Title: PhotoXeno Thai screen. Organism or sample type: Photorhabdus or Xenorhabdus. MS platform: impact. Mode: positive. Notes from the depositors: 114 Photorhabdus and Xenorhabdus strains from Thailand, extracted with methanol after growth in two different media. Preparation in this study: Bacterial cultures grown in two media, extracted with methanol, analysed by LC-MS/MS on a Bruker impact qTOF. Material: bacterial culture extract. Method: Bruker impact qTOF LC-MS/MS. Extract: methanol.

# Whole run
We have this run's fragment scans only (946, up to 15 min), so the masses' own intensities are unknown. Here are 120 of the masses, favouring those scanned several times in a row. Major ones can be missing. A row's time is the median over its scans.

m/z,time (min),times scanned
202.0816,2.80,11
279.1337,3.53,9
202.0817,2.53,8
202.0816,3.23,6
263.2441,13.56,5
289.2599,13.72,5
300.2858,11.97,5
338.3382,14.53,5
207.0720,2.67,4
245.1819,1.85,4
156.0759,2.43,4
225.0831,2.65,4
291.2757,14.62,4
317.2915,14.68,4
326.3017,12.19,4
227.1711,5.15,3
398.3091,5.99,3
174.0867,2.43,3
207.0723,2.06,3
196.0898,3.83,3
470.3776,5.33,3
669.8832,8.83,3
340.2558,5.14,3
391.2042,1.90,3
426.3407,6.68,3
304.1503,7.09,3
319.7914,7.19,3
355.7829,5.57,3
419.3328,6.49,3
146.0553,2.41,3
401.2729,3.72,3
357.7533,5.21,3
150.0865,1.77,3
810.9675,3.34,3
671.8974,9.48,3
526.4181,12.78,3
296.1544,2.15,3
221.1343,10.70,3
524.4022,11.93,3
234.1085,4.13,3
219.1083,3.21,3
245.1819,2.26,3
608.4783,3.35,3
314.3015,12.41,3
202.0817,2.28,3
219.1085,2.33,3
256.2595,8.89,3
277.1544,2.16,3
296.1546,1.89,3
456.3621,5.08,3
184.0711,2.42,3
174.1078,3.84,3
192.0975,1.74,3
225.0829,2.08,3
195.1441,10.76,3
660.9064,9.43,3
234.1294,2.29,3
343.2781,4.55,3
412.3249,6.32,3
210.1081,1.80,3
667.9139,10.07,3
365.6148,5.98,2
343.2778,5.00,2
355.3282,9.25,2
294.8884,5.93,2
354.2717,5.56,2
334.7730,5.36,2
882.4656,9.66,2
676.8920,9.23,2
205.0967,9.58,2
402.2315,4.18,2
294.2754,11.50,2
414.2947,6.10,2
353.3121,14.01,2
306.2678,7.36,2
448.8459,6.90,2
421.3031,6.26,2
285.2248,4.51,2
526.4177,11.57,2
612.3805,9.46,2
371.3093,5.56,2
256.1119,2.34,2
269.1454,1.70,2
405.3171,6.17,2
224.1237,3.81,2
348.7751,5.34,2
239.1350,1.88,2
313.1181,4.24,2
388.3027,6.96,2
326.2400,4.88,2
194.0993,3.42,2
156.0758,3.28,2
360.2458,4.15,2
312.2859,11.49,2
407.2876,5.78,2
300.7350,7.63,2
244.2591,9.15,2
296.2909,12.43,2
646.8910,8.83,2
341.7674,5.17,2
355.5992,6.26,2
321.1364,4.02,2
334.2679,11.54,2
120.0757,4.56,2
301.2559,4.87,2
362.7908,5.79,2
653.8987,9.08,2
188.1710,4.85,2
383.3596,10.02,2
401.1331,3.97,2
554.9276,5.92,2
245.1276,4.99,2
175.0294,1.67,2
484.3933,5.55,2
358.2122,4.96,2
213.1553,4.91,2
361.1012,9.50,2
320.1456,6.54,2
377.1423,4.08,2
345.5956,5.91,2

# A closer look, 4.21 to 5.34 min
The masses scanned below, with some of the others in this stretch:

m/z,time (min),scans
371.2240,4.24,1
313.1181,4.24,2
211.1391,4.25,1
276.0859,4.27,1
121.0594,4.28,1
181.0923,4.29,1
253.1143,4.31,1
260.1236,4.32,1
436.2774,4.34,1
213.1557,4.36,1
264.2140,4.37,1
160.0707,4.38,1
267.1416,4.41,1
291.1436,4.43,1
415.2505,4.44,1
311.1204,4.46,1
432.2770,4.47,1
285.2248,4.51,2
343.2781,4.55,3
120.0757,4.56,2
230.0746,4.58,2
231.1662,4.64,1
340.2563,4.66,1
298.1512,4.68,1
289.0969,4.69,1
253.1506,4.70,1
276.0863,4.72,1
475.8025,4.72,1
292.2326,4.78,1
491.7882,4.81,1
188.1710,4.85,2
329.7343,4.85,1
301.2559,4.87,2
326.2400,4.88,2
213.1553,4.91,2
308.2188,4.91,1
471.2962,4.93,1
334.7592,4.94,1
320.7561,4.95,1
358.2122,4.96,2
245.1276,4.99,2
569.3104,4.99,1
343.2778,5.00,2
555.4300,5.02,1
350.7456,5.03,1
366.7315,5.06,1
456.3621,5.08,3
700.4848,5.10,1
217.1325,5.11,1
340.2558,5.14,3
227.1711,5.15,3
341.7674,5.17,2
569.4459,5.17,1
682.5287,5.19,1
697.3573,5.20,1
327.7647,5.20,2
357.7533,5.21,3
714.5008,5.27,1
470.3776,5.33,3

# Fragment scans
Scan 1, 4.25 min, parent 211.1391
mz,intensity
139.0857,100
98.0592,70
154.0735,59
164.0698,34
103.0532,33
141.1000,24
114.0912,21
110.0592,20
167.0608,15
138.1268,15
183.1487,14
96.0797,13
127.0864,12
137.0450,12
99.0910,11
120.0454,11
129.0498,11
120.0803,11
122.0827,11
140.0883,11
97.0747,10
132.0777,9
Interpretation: Fragments with one fitting formula: 99.0910 C5H11N2+.

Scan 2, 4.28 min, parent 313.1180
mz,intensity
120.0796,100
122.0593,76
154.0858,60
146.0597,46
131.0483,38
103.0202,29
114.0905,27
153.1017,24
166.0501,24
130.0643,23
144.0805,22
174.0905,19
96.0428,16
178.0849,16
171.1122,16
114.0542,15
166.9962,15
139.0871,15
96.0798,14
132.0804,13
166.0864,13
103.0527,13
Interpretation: Best ion formula, uncertain: C14H21N2O4S+. This scan alone may not settle the call.
Peak formulas, by exact mass:
  96.0428 C5H6NO+
  96.0798 C6H10N+
  103.0202 C4H7OS+
  103.0527 C8H7+
  114.0542 C5H8NO2+
  114.0905 C6H12NO+
  120.0796 C8H10N+
  122.0593 C7H8NO+
  130.0643 C9H8N+
  131.0483 C9H7O+
  132.0804 C9H10N+
  139.0871 C7H11N2O+
  144.0805 C10H10N+
  146.0597 C9H8NO+
  153.1017 C8H13N2O+
  154.0858 C8H12NO2+
  166.0501 C8H8NO3+
  166.0864 C9H12NO2+
  171.1122 C8H15N2O2+
  174.0905 C11H12NO+
  178.0849 C10H12NO2+

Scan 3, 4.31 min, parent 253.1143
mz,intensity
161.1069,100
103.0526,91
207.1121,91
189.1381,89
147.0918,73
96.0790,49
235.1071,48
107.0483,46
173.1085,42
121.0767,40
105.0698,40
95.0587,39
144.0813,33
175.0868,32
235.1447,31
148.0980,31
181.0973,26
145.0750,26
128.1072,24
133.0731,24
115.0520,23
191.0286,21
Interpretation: Best ion formula, uncertain: C12H17N2O4+.
Structure candidates for C12H16N2O4 [M+H]+, most likely first:
  3-ethyl-2,5-pyrazinedipropanoic acid, CCc1nc(CCC(=O)O)cnc1CCC(=O)O 38%
  not listed 62%
Peak formulas, by exact mass:
  95.0587 C5H7N2+
  96.0790 C6H10N+
  103.0526 C8H7+
  105.0698 C8H9+
  107.0483 C7H7O+
  115.0520 C9H7+
  121.0767 C7H9N2+
  128.1072 C7H14NO+
  144.0813 C10H10N+
  145.0750 C9H9N2+
  147.0918 C9H11N2+
  161.1069 C10H13N2+
  175.0868 C10H11N2O+
  181.0973 C9H13N2O2+
  207.1121 C11H15N2O2+
  235.1071 C12H15N2O3+

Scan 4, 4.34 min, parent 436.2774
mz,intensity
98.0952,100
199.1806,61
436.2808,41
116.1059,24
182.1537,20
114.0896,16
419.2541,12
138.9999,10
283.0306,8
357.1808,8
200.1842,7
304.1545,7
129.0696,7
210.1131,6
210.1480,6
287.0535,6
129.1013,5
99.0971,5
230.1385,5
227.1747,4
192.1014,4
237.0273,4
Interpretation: Losses from the precursor: NH3 to 419.2541. Tentative formulas, best first: C23H38N3O5+, score 0.72. The first would be C23H37N3O5 as [M+H]+. Assuming C23H38N3O5+: peaks explained: 419.2541 C23H35N2O5+, 304.1545 C17H22NO4+, 230.1385 C11H20NO4+, 227.1747 C12H23N2O2+, 210.1480 C12H20NO2+, 210.1131 C11H16NO3+, 199.1806 C11H23N2O+, 192.1014 C11H14NO2+, 182.1537 C11H20NO+, 129.1013 C6H13N2O+, 129.0696 C10H9+, 116.1059 C6H14NO+, 114.0896 C6H12NO+, 98.0952 C6H12N+.

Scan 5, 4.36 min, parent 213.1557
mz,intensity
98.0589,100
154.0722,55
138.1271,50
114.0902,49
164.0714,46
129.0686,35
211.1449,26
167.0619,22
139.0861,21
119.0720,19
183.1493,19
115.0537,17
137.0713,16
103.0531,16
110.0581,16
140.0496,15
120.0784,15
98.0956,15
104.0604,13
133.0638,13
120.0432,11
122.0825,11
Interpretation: Ion formula C11H21N2O2+; adduct and structure open. This scan alone may not settle the call.
Peak formulas, by exact mass:
  98.0589 C5H8NO+
  98.0956 C6H12N+
  103.0531 C8H7+
  110.0581 C6H8NO+
  114.0902 C6H12NO+
  115.0537 C9H7+
  120.0784 C8H10N+
  138.1271 C9H16N+
  139.0861 C7H11N2O+
  183.1493 C10H19N2O+

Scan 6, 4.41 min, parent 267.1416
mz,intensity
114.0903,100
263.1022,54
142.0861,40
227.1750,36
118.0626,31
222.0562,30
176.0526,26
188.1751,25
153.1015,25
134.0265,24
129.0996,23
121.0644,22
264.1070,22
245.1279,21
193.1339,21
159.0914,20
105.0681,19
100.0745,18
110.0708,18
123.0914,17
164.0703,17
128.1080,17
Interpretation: Fragments with one fitting formula: 128.1080 C7H14NO+.

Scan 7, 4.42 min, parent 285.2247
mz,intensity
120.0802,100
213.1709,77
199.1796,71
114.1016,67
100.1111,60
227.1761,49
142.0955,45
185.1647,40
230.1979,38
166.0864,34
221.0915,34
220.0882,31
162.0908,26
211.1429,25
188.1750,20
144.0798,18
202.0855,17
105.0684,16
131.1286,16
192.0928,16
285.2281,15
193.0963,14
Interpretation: Fragments with one fitting formula: 131.1286 C5H15N4+, 100.1111 C6H14N+.

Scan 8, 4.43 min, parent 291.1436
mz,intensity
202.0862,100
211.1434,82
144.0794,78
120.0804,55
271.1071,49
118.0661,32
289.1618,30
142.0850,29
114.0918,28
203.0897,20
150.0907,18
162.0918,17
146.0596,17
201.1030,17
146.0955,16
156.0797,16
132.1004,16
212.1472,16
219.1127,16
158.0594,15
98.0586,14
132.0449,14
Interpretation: Best ion formula, uncertain: C14H19N4O3+.
Peak formulas, by exact mass:
  98.0586 C5H8NO+
  114.0918 C6H12NO+
  118.0661 C8H8N+
  120.0804 C8H10N+
  132.0449 C8H6NO+
  132.1004 C6H14NO2+
  142.0850 C7H12NO2+
  144.0794 C10H10N+
  146.0596 C9H8NO+
  146.0955 C10H12N+
  150.0907 C9H12NO+
  156.0797 C11H10N+
  158.0594 C10H8NO+
  162.0918 C10H12NO+
  201.1030 C12H13N2O+
  202.0862 C12H12NO2+
  219.1127 C12H15N2O2+

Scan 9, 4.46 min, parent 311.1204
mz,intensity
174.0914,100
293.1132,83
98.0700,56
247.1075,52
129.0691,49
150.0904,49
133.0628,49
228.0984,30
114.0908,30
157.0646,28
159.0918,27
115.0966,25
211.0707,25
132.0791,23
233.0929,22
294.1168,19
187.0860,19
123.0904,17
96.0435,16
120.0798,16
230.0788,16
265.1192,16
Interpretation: Best ion formula, uncertain: C14H19N2O6+. This scan alone may not settle the call.
Peak formulas, by exact mass:
  96.0435 C5H6NO+
  114.0908 C6H12NO+
  120.0798 C8H10N+
  123.0904 C7H11N2+
  129.0691 C10H9+
  132.0791 C9H10N+
  133.0628 C9H9O+
  150.0904 C9H12NO+
  157.0646 C11H9O+
  159.0918 C10H11N2+
  174.0914 C11H12NO+
  187.0860 C11H11N2O+
  211.0707 C9H11N2O4+
  230.0788 C13H12NO3+
  233.0929 C12H13N2O3+
  247.1075 C13H15N2O3+
  265.1192 C13H17N2O4+
  293.1132 C14H17N2O5+

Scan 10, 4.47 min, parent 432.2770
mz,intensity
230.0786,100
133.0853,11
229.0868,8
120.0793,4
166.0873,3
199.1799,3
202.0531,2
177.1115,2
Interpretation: Best ion formula, uncertain: C18H42NO10+.

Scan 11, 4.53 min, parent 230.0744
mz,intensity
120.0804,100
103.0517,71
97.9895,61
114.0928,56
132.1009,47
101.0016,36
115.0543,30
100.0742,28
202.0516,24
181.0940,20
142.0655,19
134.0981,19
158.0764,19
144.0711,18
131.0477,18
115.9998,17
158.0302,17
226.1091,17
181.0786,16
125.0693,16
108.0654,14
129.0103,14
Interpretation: Ion formula C11H13NNaO3+; adduct and structure open. Another ion of the same compound would help confirm this. Much of the strong signal is not assigned to this ion.

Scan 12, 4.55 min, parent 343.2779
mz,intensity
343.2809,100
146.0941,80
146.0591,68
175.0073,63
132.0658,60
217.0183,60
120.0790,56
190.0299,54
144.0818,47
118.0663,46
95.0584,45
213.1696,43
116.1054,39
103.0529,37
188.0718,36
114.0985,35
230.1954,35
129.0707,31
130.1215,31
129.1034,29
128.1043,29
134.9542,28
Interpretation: Unknown.

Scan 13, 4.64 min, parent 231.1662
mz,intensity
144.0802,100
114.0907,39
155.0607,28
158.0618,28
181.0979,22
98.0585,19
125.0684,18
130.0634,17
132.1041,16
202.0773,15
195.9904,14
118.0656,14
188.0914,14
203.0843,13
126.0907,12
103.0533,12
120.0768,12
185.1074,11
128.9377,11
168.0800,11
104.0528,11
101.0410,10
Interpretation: Unknown.

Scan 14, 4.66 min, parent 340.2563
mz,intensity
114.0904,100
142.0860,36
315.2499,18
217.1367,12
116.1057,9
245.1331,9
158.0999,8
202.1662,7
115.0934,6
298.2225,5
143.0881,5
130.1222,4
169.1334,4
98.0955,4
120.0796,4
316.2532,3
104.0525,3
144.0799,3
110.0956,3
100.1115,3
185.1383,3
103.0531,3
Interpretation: Tentative formulas, best first: C18H34N3O3+, score 0.09.

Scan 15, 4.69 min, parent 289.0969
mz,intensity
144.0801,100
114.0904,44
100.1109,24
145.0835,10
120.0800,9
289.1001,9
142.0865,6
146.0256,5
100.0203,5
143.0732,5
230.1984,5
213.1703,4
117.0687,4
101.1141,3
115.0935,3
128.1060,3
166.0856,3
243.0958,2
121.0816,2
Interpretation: Fragments with one fitting formula: 100.1109 C6H14N+. Tentative formulas, best first: C15H17N2O2S+, score 0.12.

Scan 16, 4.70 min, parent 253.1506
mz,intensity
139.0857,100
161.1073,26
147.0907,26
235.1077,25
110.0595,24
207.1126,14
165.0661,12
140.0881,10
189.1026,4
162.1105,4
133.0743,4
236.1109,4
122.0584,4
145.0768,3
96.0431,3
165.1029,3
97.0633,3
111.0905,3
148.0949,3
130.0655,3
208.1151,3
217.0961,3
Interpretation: Tentative formulas, best first: C13H21N2O3+, score 0.12.

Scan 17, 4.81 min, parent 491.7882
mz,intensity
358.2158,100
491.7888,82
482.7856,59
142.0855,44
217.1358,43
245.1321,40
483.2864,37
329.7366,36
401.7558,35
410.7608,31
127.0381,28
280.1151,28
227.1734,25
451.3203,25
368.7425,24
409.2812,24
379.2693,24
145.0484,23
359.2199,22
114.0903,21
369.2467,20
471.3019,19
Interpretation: Losses from the precursor: C6H10O5 to 329.7366.

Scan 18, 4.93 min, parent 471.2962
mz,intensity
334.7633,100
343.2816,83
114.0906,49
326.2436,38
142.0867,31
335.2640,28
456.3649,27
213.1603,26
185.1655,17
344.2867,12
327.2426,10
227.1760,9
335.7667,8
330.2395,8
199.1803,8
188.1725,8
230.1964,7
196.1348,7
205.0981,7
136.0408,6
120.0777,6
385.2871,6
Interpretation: No annotation.

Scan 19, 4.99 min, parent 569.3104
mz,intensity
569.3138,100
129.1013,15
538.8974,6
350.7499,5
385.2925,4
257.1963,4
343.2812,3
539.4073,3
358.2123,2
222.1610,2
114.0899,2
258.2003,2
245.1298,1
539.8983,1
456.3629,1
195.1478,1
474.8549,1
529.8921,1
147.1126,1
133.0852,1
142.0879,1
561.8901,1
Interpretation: No annotation.

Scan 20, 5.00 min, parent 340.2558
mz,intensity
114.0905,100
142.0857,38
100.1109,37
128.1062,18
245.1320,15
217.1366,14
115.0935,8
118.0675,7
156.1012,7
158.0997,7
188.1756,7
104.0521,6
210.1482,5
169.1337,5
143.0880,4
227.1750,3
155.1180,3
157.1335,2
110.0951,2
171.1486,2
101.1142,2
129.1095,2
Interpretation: Fragments with one fitting formula: 100.1109 C6H14N+. Tentative formulas, best first: C18H34N3O3+, score 0.20.

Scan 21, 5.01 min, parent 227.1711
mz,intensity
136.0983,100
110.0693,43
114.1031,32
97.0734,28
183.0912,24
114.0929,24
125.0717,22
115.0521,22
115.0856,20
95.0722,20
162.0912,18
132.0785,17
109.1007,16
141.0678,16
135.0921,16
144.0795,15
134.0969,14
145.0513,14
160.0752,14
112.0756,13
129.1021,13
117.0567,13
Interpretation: Not annotated.

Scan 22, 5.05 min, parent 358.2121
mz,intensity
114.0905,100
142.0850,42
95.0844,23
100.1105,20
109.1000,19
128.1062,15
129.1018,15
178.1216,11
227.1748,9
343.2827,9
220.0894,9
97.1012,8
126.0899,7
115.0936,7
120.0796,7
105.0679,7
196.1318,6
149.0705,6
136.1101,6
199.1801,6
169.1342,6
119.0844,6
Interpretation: Fragments with one fitting formula: 100.1105 C6H14N+, 97.1012 C7H13+. Tentative formulas, best first: C20H28N3O3+, score 0.09.

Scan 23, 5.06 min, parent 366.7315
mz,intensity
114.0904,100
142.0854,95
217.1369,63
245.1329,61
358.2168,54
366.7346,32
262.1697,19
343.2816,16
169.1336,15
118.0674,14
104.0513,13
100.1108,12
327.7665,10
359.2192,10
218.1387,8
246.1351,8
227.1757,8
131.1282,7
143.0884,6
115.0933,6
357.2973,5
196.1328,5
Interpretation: Fragments with one fitting formula: 131.1282 C5H15N4+, 100.1108 C6H14N+.

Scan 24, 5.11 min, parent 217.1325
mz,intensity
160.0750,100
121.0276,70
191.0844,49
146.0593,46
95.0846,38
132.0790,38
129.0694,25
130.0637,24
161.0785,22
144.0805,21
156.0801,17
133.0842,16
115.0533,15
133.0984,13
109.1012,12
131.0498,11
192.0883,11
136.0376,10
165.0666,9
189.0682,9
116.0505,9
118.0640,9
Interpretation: Best ion formula, uncertain: C13H17N2O+.
Structure candidates for C13H16N2O [M+H]+, most likely first:
  Oxantel, CN1CCCN=C1C=Cc1cccc(O)c1 25%
  not listed 75%
Peak formulas, by exact mass:
  95.0846 C7H11+
  109.1012 C8H13+
  115.0533 C9H7+
  116.0505 C8H6N+
  118.0640 C8H8N+
  129.0694 C10H9+
  130.0637 C9H8N+
  131.0498 C9H7O+
  132.0790 C9H10N+
  144.0805 C10H10N+
  146.0593 C9H8NO+
  156.0801 C11H10N+
  160.0750 C10H10NO+

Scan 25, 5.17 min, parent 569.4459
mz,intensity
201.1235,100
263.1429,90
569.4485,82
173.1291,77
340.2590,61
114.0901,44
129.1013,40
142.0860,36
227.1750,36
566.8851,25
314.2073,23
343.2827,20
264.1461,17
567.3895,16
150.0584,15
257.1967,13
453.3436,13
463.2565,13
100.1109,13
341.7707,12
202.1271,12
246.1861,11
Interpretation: Fragments with one fitting formula: 100.1109 C6H14N+.

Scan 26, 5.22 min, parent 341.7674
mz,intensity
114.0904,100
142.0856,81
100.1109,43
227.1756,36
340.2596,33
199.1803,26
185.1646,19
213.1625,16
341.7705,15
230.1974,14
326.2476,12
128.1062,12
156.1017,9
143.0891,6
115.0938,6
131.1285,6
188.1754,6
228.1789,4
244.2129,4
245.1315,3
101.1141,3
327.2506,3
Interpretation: Fragments with one fitting formula: 131.1285 C5H15N4+, 100.1109 C6H14N+.

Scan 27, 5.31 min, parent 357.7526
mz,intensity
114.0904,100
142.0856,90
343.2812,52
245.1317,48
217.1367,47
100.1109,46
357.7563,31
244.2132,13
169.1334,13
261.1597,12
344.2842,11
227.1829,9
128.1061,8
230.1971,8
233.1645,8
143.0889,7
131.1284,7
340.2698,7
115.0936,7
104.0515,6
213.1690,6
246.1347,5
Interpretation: Fragments with one fitting formula: 131.1284 C5H15N4+, 100.1109 C6H14N+.

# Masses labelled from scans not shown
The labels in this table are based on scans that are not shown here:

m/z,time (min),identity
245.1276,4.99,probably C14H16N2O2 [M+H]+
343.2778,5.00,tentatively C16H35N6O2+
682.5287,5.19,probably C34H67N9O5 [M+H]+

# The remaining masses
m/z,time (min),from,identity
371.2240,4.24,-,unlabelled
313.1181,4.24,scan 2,tentatively C14H21N2O4S+
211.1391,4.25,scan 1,unlabelled
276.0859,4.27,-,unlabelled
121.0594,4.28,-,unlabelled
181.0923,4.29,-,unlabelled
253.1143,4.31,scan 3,tentatively C12H17N2O4+
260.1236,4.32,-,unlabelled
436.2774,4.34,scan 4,unlabelled
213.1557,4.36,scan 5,probably C11H21N2O2+
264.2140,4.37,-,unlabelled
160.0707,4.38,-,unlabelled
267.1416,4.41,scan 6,unlabelled
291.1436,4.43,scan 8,tentatively C14H19N4O3+
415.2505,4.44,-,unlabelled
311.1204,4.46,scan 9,tentatively C14H19N2O6+
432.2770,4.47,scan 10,tentatively C18H42NO10+
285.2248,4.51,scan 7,unlabelled
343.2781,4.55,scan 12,unlabelled
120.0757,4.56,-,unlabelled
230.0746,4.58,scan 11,probably C11H13NNaO3+ (the spectrum may be mixed)
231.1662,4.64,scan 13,unlabelled
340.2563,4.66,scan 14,unlabelled
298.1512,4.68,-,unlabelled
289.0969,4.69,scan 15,unlabelled
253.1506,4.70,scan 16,unlabelled
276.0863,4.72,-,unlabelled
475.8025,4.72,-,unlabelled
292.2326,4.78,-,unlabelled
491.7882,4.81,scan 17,unlabelled
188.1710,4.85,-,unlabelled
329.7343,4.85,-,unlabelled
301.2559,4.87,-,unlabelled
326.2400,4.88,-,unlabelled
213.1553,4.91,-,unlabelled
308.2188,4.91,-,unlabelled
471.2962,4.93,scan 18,unlabelled
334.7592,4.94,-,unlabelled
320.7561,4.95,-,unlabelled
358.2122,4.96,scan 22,unlabelled
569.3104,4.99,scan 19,unlabelled
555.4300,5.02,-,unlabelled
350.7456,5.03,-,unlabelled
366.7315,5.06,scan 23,unlabelled
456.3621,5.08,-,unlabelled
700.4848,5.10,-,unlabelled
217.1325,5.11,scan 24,tentatively C13H17N2O+
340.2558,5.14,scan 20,unlabelled
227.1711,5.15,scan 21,unlabelled
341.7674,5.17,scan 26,unlabelled
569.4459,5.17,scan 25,unlabelled
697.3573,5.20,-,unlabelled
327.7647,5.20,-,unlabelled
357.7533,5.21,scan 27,unlabelled
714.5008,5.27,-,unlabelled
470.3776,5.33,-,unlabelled